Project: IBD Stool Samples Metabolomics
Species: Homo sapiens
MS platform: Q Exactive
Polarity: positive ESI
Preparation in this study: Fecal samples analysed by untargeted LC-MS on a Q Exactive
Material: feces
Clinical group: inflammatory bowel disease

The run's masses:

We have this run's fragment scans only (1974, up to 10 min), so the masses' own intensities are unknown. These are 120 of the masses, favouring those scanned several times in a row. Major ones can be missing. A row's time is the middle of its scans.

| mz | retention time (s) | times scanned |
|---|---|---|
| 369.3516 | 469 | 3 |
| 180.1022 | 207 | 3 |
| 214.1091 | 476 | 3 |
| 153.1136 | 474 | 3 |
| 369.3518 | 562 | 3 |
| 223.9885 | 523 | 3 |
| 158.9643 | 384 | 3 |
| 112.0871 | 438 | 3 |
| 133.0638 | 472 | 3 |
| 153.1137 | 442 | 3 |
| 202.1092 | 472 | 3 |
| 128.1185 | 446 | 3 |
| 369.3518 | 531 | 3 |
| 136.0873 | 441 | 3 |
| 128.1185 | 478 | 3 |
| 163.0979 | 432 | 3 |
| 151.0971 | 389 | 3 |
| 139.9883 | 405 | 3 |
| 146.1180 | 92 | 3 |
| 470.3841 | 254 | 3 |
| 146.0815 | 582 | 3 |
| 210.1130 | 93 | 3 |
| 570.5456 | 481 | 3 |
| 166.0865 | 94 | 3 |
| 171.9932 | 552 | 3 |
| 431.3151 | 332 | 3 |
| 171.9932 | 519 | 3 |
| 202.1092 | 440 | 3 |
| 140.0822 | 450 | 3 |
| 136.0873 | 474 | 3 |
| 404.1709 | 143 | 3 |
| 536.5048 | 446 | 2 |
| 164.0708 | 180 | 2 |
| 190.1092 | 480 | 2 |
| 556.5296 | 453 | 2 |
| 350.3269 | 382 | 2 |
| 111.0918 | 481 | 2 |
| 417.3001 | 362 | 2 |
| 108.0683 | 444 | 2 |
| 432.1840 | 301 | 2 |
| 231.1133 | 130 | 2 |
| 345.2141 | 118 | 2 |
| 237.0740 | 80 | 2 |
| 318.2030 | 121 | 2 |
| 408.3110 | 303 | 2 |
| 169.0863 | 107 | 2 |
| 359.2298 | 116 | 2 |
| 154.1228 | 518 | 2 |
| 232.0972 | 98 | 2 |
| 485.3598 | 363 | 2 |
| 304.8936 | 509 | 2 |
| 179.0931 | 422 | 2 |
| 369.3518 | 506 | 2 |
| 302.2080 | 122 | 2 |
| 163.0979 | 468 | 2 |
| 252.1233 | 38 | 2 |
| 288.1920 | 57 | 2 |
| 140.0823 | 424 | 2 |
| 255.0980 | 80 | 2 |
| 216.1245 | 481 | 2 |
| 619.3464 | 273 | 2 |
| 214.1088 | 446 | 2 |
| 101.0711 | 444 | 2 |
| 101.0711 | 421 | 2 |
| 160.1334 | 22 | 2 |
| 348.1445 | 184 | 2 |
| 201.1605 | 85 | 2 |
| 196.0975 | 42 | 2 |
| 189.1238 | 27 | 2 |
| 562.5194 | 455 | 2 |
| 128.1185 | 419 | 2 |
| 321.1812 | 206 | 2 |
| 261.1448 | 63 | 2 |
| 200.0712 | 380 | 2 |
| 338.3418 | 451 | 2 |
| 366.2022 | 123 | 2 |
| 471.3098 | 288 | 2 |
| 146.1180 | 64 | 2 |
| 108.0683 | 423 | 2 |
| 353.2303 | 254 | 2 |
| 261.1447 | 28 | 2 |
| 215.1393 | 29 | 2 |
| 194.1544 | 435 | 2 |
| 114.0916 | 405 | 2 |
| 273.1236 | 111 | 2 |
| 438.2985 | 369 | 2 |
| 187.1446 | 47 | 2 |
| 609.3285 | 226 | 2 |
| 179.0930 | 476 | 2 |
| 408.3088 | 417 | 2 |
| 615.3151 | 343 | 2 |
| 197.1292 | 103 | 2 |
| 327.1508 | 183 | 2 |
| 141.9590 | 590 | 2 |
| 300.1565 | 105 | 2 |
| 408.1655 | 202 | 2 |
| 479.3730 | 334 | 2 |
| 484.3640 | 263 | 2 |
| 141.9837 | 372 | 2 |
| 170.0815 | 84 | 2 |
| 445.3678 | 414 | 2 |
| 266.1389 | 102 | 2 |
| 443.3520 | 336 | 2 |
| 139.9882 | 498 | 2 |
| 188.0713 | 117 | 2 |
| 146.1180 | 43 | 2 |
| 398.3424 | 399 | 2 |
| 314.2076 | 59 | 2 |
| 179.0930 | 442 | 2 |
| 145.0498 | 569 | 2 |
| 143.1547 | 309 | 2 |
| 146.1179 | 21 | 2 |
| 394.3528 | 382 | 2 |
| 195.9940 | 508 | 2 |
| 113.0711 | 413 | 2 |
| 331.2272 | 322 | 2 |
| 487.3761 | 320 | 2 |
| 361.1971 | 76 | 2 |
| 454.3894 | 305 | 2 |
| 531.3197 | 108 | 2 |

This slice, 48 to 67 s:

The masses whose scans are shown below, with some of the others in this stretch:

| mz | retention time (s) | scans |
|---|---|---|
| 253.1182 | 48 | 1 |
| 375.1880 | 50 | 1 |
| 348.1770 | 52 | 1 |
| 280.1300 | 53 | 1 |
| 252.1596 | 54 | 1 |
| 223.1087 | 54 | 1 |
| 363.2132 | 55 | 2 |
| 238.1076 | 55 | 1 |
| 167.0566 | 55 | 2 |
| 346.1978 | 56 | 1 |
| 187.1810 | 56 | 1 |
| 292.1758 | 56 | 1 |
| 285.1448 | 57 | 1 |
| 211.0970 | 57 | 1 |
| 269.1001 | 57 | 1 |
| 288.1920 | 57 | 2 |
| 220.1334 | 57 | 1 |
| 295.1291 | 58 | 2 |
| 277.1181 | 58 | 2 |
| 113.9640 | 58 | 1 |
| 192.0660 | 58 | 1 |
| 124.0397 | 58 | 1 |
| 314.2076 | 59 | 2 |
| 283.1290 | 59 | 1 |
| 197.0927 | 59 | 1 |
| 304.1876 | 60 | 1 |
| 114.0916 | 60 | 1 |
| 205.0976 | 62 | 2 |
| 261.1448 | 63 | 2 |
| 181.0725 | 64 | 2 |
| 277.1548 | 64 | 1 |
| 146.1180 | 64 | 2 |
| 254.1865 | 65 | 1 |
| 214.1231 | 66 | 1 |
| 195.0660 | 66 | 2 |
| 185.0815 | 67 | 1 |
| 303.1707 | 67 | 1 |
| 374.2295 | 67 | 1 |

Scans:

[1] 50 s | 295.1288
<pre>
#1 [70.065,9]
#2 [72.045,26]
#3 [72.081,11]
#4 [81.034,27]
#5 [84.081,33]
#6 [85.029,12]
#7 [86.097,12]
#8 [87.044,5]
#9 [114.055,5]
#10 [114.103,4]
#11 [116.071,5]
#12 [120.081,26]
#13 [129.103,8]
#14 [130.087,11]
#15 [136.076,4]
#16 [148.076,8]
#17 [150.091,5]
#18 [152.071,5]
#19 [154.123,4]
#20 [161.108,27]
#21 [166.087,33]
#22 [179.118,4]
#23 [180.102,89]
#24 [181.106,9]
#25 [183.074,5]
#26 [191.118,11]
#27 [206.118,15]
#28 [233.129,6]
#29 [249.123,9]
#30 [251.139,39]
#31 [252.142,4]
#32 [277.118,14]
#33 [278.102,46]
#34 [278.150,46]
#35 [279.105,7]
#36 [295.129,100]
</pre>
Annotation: Tentatively Aspartame, COC(=O)C(Cc1ccccc1)NC(=O)C(N)CC(=O)O or a related isomer (C14H18N2O5, [M+H]+).
Peak formulas, by exact mass: 70.065 C4H8N+; 72.045 C3H6NO+; 72.081 C4H10N+; 81.034 C5H5O+; 84.081 C5H10N+; 85.029 C4H5O2+; 86.097 C5H12N+; 87.044 C4H7O2+; 114.055 C5H8NO2+; 116.071 C5H10NO2+; 120.081 C8H10N+; 129.103 C6H13N2O+; 130.087 C6H12NO2+; 136.076 C8H10NO+; 148.076 C9H10NO+; 150.091 C9H12NO+; 152.071 C8H10NO2+; 161.108 C10H13N2+; 166.087 C9H12NO2+; 179.118 C10H15N2O+; 180.102 C10H14NO2+; 191.118 C11H15N2O+; 206.118 C12H16NO2+ (C2H3NO3 lost); 233.129 C13H17N2O2+ (CH2O3 lost); 249.123 C13H17N2O3+ (CH2O2 lost); 251.139 C13H19N2O3+ (CO2 lost); 277.118 C14H17N2O4+ (H2O lost); 278.102 C14H16NO5+ (NH3 lost); 295.129 precursor

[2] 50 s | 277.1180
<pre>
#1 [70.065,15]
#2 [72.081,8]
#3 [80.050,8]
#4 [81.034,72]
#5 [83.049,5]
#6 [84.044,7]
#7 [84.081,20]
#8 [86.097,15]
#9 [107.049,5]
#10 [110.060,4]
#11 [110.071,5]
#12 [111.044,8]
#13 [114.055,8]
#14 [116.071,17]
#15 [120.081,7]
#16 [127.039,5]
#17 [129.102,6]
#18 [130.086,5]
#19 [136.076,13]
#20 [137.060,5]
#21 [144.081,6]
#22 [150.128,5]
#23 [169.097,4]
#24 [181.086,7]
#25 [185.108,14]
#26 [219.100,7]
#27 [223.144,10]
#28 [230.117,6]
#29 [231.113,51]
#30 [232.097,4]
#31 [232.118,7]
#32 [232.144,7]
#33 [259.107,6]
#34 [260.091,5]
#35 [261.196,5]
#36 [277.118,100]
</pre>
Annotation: Comes out with scan 1, and the two masses fit one molecule, C14H18N2O5, as [M+H]+ there and [M+H-H2O]+ here. That would make the ion C14H17N2O4+.
Peak formulas, by exact mass: 70.065 C4H8N+; 72.081 C4H10N+; 80.050 C5H6N+; 81.034 C5H5O+; 83.049 C5H7O+; 84.044 C4H6NO+; 84.081 C5H10N+; 86.097 C5H12N+; 107.049 C7H7O+; 110.060 C6H8NO+; 111.044 C6H7O2+; 114.055 C5H8NO2+; 116.071 C5H10NO2+; 120.081 C8H10N+; 127.039 C6H7O3+; 129.102 C6H13N2O+; 130.086 C6H12NO2+; 136.076 C8H10NO+; 137.060 C8H9O2+; 144.081 C10H10N+; 169.097 C8H13N2O2+; 181.086 C10H13O3+ (C4H4N2O lost); 185.108 C12H13N2+ (C2H4O4 lost); 231.113 C13H15N2O2+ (CH2O2 lost); 232.097 C13H14NO3+ (CH3NO lost); 259.107 C14H15N2O3+ (H2O lost); 277.118 precursor

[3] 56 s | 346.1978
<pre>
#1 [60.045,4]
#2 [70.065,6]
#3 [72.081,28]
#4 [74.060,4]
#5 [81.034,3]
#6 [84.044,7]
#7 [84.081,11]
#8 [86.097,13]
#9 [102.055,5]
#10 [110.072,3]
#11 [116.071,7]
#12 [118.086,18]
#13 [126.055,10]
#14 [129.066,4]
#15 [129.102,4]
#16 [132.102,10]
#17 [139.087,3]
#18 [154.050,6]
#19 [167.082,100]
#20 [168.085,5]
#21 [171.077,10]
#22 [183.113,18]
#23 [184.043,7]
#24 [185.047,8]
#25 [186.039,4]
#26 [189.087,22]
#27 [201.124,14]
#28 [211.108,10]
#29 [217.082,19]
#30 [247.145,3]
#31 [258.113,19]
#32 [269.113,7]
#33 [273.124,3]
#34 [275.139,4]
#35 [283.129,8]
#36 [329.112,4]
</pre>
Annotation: Tentatively Glu-Val-Val, CC(C)C(NC(=O)C(NC(=O)C(N)CCC(=O)O)C(C)C)C(=O)O or a related isomer (C15H27N3O6, [M+H]+). Likely class: Polypeptides.
Peak formulas, by exact mass: 60.045 C2H6NO+; 70.065 C4H8N+; 72.081 C4H10N+; 84.044 C4H6NO+; 84.081 C5H10N+; 86.097 C5H12N+; 102.055 C4H8NO2+; 116.071 C5H10NO2+; 118.086 C5H12NO2+; 126.055 C6H8NO2+; 129.102 C6H13N2O+; 132.102 C6H14NO2+; 154.050 C7H8NO3+; 167.082 C8H11N2O2+; 171.077 C7H11N2O3+; 183.113 C9H15N2O2+; 189.087 C7H13N2O4+; 201.124 C9H17N2O3+; 211.108 C10H15N2O3+; 217.082 C8H13N2O5+; 269.113 C12H17N2O5+; 275.139 C15H19N2O3+; 283.129 C13H19N2O5+
Structure candidates for C15H27N3O6 [M+H]+, most likely first: Glu-Val-Val, CC(C)C(NC(=O)C(NC(=O)C(N)CCC(=O)O)C(C)C)C(=O)O (0.41); none of these (0.59)

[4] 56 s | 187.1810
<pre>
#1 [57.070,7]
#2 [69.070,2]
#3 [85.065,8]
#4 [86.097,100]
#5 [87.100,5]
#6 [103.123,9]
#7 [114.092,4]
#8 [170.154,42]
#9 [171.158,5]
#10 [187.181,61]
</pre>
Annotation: C10H23N2O+; most likely C10H22N2O as [M+H]+. No structure assigned.
Peak formulas, by exact mass: 57.070 C4H9+; 85.065 C5H9O+; 86.097 C5H12N+; 103.123 C5H15N2+ (C5H8O lost); 114.092 C6H12NO+ (C4H11N lost); 170.154 C10H20NO+ (NH3 lost); 187.181 precursor
Structure candidates for C10H22N2O [M+H]+, most likely first: C5:0 Cadaverine, CCCCC(=O)NCCCCCN (in silico) (0.06); N-(5-aminopentyl)-3-methylbutanamide, CC(C)CC(=O)NCCCCCN (in silico) (0.05); none of these (0.89)

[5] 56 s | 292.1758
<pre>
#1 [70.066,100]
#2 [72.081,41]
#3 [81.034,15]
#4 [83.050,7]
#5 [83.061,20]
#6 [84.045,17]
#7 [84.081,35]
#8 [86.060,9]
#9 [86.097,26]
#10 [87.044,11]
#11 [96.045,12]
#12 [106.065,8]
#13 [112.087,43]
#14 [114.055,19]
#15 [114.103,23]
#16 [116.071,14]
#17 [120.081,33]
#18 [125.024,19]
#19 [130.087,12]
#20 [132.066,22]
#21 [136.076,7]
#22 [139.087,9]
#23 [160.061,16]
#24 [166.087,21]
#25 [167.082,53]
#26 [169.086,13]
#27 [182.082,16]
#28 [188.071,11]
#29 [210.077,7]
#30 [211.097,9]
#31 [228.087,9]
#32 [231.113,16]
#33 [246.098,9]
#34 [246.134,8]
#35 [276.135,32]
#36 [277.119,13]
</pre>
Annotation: Tentative composition C13H26NO6+. This spectrum alone may not be enough to confirm it.
Peak formulas, by exact mass: 81.034 C5H5O+; 83.050 C5H7O+; 87.044 C4H7O2+; 125.024 C6H5O3+; 160.061 C6H10NO4+; 211.097 C11H15O4+; 246.134 C11H20NO5+ (C2H6O lost)

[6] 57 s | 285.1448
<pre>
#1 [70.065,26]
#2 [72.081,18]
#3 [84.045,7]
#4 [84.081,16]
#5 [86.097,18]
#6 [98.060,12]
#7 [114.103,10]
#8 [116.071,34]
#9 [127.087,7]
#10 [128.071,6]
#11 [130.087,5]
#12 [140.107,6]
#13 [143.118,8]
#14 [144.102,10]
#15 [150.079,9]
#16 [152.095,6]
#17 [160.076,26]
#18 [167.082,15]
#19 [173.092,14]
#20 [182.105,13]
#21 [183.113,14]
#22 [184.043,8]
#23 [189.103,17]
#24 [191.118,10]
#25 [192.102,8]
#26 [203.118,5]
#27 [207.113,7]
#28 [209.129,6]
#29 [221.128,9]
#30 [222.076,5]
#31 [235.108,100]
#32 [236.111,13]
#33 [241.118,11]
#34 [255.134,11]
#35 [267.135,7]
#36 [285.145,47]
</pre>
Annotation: C13H21N2O5+; most likely C13H20N2O5 as [M+H]+. No structure assigned.
Peak formulas, by exact mass: 70.065 C4H8N+; 72.081 C4H10N+; 84.045 C4H6NO+; 84.081 C5H10N+; 86.097 C5H12N+; 98.060 C5H8NO+; 116.071 C5H10NO2+; 127.087 C6H11N2O+; 128.071 C6H10NO2+; 130.087 C6H12NO2+; 140.107 C8H14NO+; 143.118 C7H15N2O+; 144.102 C7H14NO2+; 160.076 C10H10NO+; 167.082 C8H11N2O2+; 173.092 C7H13N2O3+; 182.105 C9H14N2O2+•; 183.113 C9H15N2O2+; 189.103 C11H13N2O+; 191.118 C11H15N2O+ (C2H6O4 lost); 192.102 C11H14NO2+ (C2H7NO3 lost); 203.118 C12H15N2O+; 207.113 C11H15N2O2+ (C2H6O3 lost); 209.129 C11H17N2O2+ (C2H4O3 lost); 221.128 C12H17N2O2+ (CH2O2 + H2O lost); 222.076 C11H12NO4+; 235.108 C12H15N2O3+; 241.118 C11H17N2O4+ (C2H4O lost); 255.134 C12H19N2O4+ (CH2O lost); 267.135 C13H19N2O4+ (H2O lost); 285.145 precursor

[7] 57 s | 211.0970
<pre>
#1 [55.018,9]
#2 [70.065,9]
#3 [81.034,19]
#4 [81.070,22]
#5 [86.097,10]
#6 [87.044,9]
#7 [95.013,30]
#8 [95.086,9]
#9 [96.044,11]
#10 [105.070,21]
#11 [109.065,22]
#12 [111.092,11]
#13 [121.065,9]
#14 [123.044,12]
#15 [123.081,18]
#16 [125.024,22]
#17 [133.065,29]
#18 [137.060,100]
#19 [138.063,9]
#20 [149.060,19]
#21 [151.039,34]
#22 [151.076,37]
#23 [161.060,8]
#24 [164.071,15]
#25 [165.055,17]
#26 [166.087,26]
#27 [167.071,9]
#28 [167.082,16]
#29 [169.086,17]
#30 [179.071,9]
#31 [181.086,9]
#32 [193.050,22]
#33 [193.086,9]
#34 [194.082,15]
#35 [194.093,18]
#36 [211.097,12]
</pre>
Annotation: Mass differences fit C2H2O to 169.086, C2H6O to 165.055, C2H4O2 to 151.076. By mass alone: 167.082 C8H11N2O2+, 137.060 C8H9O2+, 125.024 C6H5O3+, 123.081 C8H11O+, 123.044 C7H7O2+, 121.065 C8H9O+, 109.065 C7H9O+, 105.070 C8H9+, 95.086 C7H11+, 95.013 C5H3O2+, 87.044 C4H7O2+, 81.070 C6H9+, 81.034 C5H5O+, 70.065 C4H8N+, 55.018 C3H3O+. Formula: undetermined. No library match.

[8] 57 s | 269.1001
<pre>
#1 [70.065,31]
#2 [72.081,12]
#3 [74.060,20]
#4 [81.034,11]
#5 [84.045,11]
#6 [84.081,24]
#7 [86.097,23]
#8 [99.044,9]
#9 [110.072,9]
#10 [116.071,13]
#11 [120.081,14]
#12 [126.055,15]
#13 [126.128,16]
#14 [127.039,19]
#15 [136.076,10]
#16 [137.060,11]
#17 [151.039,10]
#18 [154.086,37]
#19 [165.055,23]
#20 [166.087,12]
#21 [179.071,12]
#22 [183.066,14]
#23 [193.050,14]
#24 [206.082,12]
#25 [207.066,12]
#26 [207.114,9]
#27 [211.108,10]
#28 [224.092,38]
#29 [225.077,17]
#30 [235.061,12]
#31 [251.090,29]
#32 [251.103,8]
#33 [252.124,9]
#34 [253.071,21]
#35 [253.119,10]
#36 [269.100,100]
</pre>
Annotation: Mass differences fit H2O to 251.090. By mass alone: 166.087 C9H12NO2+, 136.076 C8H10NO+, 127.039 C6H7O3+, 126.055 C6H8NO2+, 120.081 C8H10N+, 116.071 C5H10NO2+, 110.072 C5H8N3+, 99.044 C5H7O2+, 86.097 C5H12N+, 84.081 C5H10N+, 84.045 C4H6NO+, 81.034 C5H5O+, 74.060 C3H8NO+, 72.081 C4H10N+, 70.065 C4H8N+. Formula: undetermined. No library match.

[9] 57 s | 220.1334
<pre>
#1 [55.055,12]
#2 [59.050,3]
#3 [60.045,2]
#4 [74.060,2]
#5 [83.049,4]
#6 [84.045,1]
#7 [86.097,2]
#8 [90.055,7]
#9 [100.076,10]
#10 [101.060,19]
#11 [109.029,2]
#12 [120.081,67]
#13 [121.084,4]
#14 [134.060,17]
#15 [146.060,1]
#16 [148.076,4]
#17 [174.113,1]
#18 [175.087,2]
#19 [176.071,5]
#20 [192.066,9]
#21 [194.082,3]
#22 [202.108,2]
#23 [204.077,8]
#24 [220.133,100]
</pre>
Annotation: Ion formula C13H18NO2+; adduct and structure open.
Peak formulas, by exact mass: 55.055 C4H7+; 83.049 C5H7O+; 90.055 C3H8NO2+; 100.076 C5H10NO+; 101.060 C5H9O2+; 120.081 C8H10N+; 134.060 C8H8NO+ (C5H10O lost); 148.076 C9H10NO+ (C4H8O lost); 176.071 C10H10NO2+ (C3H8 lost); 220.133 precursor

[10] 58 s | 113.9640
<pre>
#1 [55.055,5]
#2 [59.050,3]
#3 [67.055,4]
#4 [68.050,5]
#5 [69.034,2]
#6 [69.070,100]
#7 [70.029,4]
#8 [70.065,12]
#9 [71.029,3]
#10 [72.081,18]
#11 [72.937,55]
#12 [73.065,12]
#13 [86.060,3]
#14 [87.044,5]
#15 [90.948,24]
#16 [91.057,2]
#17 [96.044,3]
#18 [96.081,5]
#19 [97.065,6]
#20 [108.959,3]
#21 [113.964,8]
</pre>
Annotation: Reads as iron adduct ion (FeC2H4NO+). This scan alone may not settle the call.

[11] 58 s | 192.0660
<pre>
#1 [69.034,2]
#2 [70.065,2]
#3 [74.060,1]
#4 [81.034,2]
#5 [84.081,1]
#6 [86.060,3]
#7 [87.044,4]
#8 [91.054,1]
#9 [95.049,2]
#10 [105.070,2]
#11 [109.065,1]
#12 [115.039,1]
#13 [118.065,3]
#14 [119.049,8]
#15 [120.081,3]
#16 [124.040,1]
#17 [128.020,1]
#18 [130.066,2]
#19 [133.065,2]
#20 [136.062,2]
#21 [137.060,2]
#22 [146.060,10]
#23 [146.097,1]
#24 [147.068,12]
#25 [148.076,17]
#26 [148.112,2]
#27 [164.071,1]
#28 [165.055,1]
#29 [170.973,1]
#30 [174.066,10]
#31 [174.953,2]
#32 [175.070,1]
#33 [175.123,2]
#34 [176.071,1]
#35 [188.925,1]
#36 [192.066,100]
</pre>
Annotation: Tentative composition C10H10NO3+.
Peak formulas, by exact mass: 69.034 C4H5O+; 81.034 C5H5O+; 87.044 C4H7O2+; 91.054 C7H7+; 95.049 C6H7O+ (C4H3NO2 lost); 105.070 C8H9+ (C2HNO3 lost); 109.065 C7H9O+ (C3HNO2 lost); 115.039 C5H7O3+ (C5H3N lost); 118.065 C8H8N+ (C2H2O3 lost); 119.049 C8H7O+ (C2H3NO2 lost); 120.081 C8H10N+ (C2O3 lost); 124.040 C6H6NO2+ (C4H4O lost); 130.066 C9H8N+ (CH2O3 lost); 133.065 C9H9O+ (CHNO2 lost); 137.060 C8H9O2+ (C2HNO lost); 146.060 C9H8NO+ (CH2O2 lost); 147.068 C9H9NO+•; 148.076 C9H10NO+ (CO2 lost); 164.071 C9H10NO2+ (CO lost); 165.055 C9H9O3+ (HCN lost); 192.066 precursor

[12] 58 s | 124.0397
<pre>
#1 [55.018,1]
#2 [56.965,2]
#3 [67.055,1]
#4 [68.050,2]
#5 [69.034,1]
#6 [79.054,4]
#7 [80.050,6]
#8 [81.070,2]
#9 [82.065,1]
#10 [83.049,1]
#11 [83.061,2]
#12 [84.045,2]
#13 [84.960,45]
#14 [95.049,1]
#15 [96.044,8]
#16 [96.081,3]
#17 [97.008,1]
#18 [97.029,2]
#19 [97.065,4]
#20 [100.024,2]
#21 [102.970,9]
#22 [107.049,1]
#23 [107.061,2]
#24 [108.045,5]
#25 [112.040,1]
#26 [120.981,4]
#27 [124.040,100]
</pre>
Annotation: Tentative composition C6H6NO2+. This spectrum alone may not be enough to confirm it.

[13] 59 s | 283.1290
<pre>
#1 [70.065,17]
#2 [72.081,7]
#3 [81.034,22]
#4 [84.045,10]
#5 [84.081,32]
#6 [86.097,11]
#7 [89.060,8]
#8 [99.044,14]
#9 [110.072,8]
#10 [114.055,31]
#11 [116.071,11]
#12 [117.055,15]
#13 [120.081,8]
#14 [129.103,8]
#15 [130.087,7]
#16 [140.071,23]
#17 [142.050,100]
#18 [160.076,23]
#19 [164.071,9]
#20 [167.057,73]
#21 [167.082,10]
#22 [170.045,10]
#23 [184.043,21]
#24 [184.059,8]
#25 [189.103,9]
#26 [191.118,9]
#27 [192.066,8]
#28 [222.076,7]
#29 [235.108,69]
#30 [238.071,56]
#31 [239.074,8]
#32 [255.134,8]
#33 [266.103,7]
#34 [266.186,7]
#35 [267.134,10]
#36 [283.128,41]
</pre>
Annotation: Ion formula C13H19N2O5+; adduct and structure open.
Peak formulas, by exact mass: 70.065 C4H8N+; 72.081 C4H10N+; 81.034 C5H5O+; 84.045 C4H6NO+; 84.081 C5H10N+; 86.097 C5H12N+; 89.060 C4H9O2+; 99.044 C5H7O2+; 114.055 C5H8NO2+; 116.071 C5H10NO2+; 117.055 C5H9O3+; 120.081 C8H10N+; 129.103 C6H13N2O+; 130.087 C6H12NO2+; 140.071 C7H10NO2+; 142.050 C6H8NO3+; 160.076 C10H10NO+; 164.071 C9H10NO2+; 167.082 C8H11N2O2+; 170.045 C7H8NO4+; 189.103 C11H13N2O+ (C2H6O4 lost); 191.118 C11H15N2O+ (C2H4O4 lost); 192.066 C10H10NO3+ (C3H9NO2 lost); 222.076 C11H12NO4+ (C2H7NO lost); 235.108 C12H15N2O3+ (CH4O2 lost); 238.071 C11H12NO5+ (C2H7N lost); 255.134 C12H19N2O4+ (CO lost); 266.103 C13H16NO5+ (NH3 lost); 283.128 precursor

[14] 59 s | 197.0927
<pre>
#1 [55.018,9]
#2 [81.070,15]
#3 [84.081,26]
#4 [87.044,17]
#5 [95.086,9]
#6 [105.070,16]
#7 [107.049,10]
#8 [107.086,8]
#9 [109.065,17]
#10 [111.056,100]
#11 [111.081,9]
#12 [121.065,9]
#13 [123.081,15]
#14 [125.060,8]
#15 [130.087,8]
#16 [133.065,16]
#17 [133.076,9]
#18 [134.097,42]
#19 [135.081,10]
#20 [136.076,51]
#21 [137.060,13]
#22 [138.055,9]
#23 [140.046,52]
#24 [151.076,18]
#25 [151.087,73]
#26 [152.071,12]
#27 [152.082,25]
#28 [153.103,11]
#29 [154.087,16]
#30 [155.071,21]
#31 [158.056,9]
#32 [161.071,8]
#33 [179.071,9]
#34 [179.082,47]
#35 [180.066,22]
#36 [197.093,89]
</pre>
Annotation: Ion formula C9H13N2O3+; adduct and structure open.
Peak formulas, by exact mass: 55.018 C3H3O+; 81.070 C6H9+; 84.081 C5H10N+; 87.044 C4H7O2+; 95.086 C7H11+; 105.070 C8H9+ (CH4N2O3 lost); 107.049 C7H7O+ (C2H6N2O2 lost); 107.086 C8H11+ (CH2N2O3 lost); 109.065 C7H9O+ (C2H4N2O2 lost); 111.056 C5H7N2O+ (C4H6O2 lost); 111.081 C7H11O+ (C2H2N2O2 lost); 121.065 C8H9O+ (CH4N2O2 lost); 123.081 C8H11O+ (CH2N2O2 lost); 125.060 C7H9O2+ (C2H4N2O lost); 130.087 C6H12NO2+ (C3HNO lost); 133.076 C8H9N2+ (CH2O2 + H2O lost); 136.076 C8H10NO+ (CH3NO2 lost); 137.060 C8H9O2+ (CH4N2O lost); 138.055 C7H8NO2+ (C2H5NO lost); 151.087 C8H11N2O+ (CH2O2 lost); 152.071 C8H10NO2+ (CH3NO lost); 153.103 C8H13N2O+ (CO2 lost); 154.087 C8H12NO2+ (HNCO lost); 155.071 C8H11O3+ (CH2N2 lost); 161.071 C9H9N2O+ (2 H2O lost); 179.082 C9H11N2O2+ (H2O lost); 180.066 C9H10NO3+ (NH3 lost); 197.093 precursor

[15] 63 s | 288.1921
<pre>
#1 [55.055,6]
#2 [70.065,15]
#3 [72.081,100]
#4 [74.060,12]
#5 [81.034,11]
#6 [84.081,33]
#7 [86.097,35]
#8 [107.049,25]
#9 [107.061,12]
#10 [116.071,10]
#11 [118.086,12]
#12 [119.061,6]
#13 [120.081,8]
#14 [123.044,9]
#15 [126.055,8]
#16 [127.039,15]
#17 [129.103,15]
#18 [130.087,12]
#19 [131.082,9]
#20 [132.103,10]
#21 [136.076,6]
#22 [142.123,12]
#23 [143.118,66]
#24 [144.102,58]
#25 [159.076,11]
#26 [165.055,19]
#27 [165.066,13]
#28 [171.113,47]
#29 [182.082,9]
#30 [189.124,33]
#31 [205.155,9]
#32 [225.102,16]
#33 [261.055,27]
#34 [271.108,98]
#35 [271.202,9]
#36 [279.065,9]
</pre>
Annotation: Tentative composition C13H26N3O4+.
Peak formulas, by exact mass: 55.055 C4H7+; 70.065 C4H8N+; 72.081 C4H10N+; 74.060 C3H8NO+; 81.034 C5H5O+; 84.081 C5H10N+; 86.097 C5H12N+; 107.049 C7H7O+; 107.061 C6H7N2+; 116.071 C5H10NO2+; 118.086 C5H12NO2+; 119.061 C7H7N2+; 120.081 C8H10N+; 123.044 C7H7O2+; 126.055 C6H8NO2+; 127.039 C6H7O3+; 129.103 C6H13N2O+; 130.087 C6H12NO2+; 131.082 C5H11N2O2+; 132.103 C6H14NO2+; 136.076 C8H10NO+; 142.123 C8H16NO+; 143.118 C7H15N2O+; 144.102 C7H14NO2+; 159.076 C6H11N2O3+; 171.113 C8H15N2O2+; 189.124 C8H17N2O3+ (C5H9NO lost); 205.155 C9H21N2O3+ (C4H5NO lost)
Structure candidates for C13H25N3O4 [M+H]+, most likely first: Gly-Ile-Val, CCC(C)C(NC(=O)CN)C(=O)NC(C(=O)O)C(C)C (0.06); Gly-Leu-Val, CC(C)CC(NC(=O)CN)C(=O)NC(C(=O)O)C(C)C (0.06); Val-Ala-Val, CC(NC(=O)C(N)C(C)C)C(=O)NC(C(=O)O)C(C)C (0.05); Ala-Val-Val, CC(N)C(=O)NC(C(=O)NC(C(=O)O)C(C)C)C(C)C (0.05); none of these (0.78)

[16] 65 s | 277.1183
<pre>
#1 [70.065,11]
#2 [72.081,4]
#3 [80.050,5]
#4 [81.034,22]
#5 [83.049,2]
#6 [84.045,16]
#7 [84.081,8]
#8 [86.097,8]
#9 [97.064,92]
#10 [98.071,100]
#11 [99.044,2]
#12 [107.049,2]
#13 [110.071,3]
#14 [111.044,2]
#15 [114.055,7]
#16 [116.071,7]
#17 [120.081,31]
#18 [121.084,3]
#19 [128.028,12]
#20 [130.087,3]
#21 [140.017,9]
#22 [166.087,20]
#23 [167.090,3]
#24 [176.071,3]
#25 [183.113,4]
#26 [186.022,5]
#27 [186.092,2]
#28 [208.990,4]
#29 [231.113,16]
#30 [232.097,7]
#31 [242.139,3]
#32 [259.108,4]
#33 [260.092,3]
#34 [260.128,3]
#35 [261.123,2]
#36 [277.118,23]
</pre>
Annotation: This mass peaks at the same time as that of scan 1, and together they fit one molecule, C14H18N2O5, as [M+H]+ there and [M+H-H2O]+ here. So this ion is probably C14H17N2O4+.

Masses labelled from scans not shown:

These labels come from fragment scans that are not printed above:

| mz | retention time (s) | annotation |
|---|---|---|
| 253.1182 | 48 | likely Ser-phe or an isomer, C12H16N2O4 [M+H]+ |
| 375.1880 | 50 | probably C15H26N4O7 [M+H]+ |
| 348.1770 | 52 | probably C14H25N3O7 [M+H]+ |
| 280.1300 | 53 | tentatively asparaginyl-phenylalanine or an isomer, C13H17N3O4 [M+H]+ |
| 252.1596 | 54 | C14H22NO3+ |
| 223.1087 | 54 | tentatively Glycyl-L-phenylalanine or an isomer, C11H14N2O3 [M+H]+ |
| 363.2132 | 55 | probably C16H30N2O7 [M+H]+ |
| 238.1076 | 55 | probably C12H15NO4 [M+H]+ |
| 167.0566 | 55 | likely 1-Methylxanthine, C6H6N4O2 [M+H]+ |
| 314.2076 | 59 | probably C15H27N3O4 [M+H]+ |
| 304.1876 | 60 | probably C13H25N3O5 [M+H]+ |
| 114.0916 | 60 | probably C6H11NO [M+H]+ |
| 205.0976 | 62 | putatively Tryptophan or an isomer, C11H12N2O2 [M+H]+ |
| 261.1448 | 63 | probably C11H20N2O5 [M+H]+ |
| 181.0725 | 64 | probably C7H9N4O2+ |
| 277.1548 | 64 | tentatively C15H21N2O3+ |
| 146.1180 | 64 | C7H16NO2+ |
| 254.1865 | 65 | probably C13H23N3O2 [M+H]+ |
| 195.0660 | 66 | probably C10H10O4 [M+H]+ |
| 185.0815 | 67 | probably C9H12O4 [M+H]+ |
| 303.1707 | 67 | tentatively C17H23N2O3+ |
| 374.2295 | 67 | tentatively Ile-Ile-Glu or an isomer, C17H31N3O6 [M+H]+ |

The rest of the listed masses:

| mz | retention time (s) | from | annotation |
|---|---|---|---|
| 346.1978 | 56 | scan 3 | tentatively Glu-Val-Val or an isomer, C15H27N3O6 [M+H]+ |
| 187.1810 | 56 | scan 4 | probably C10H22N2O [M+H]+ |
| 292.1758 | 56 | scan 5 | tentatively C13H26NO6+ |
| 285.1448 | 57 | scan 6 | probably C13H20N2O5 [M+H]+ |
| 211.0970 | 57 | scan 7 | unknown |
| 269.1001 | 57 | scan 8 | unknown |
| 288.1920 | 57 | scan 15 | tentatively C13H26N3O4+ |
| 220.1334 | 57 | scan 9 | C13H18NO2+ |
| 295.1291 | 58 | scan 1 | tentatively Aspartame or an isomer, C14H18N2O5 [M+H]+ |
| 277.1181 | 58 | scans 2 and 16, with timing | probably [M+H-H2O]+ of the molecule that gives 295.1291 (tentatively Aspartame or an isomer) |
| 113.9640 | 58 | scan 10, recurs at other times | probably an iron adduct ion (perhaps background, or a peak's tail) |
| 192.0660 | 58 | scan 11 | tentatively C10H10NO3+ |
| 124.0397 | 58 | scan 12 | tentatively C6H6NO2+ |
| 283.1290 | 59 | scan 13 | C13H19N2O5+ |
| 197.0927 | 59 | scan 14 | C9H13N2O3+ |
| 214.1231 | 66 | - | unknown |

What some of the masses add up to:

- At 58 s, 2 masses probably come from one molecule, tentatively Aspartame or an isomer (C14H18N2O5): 295.1291 [M+H]+ and 277.1181 [M+H-H2O]+.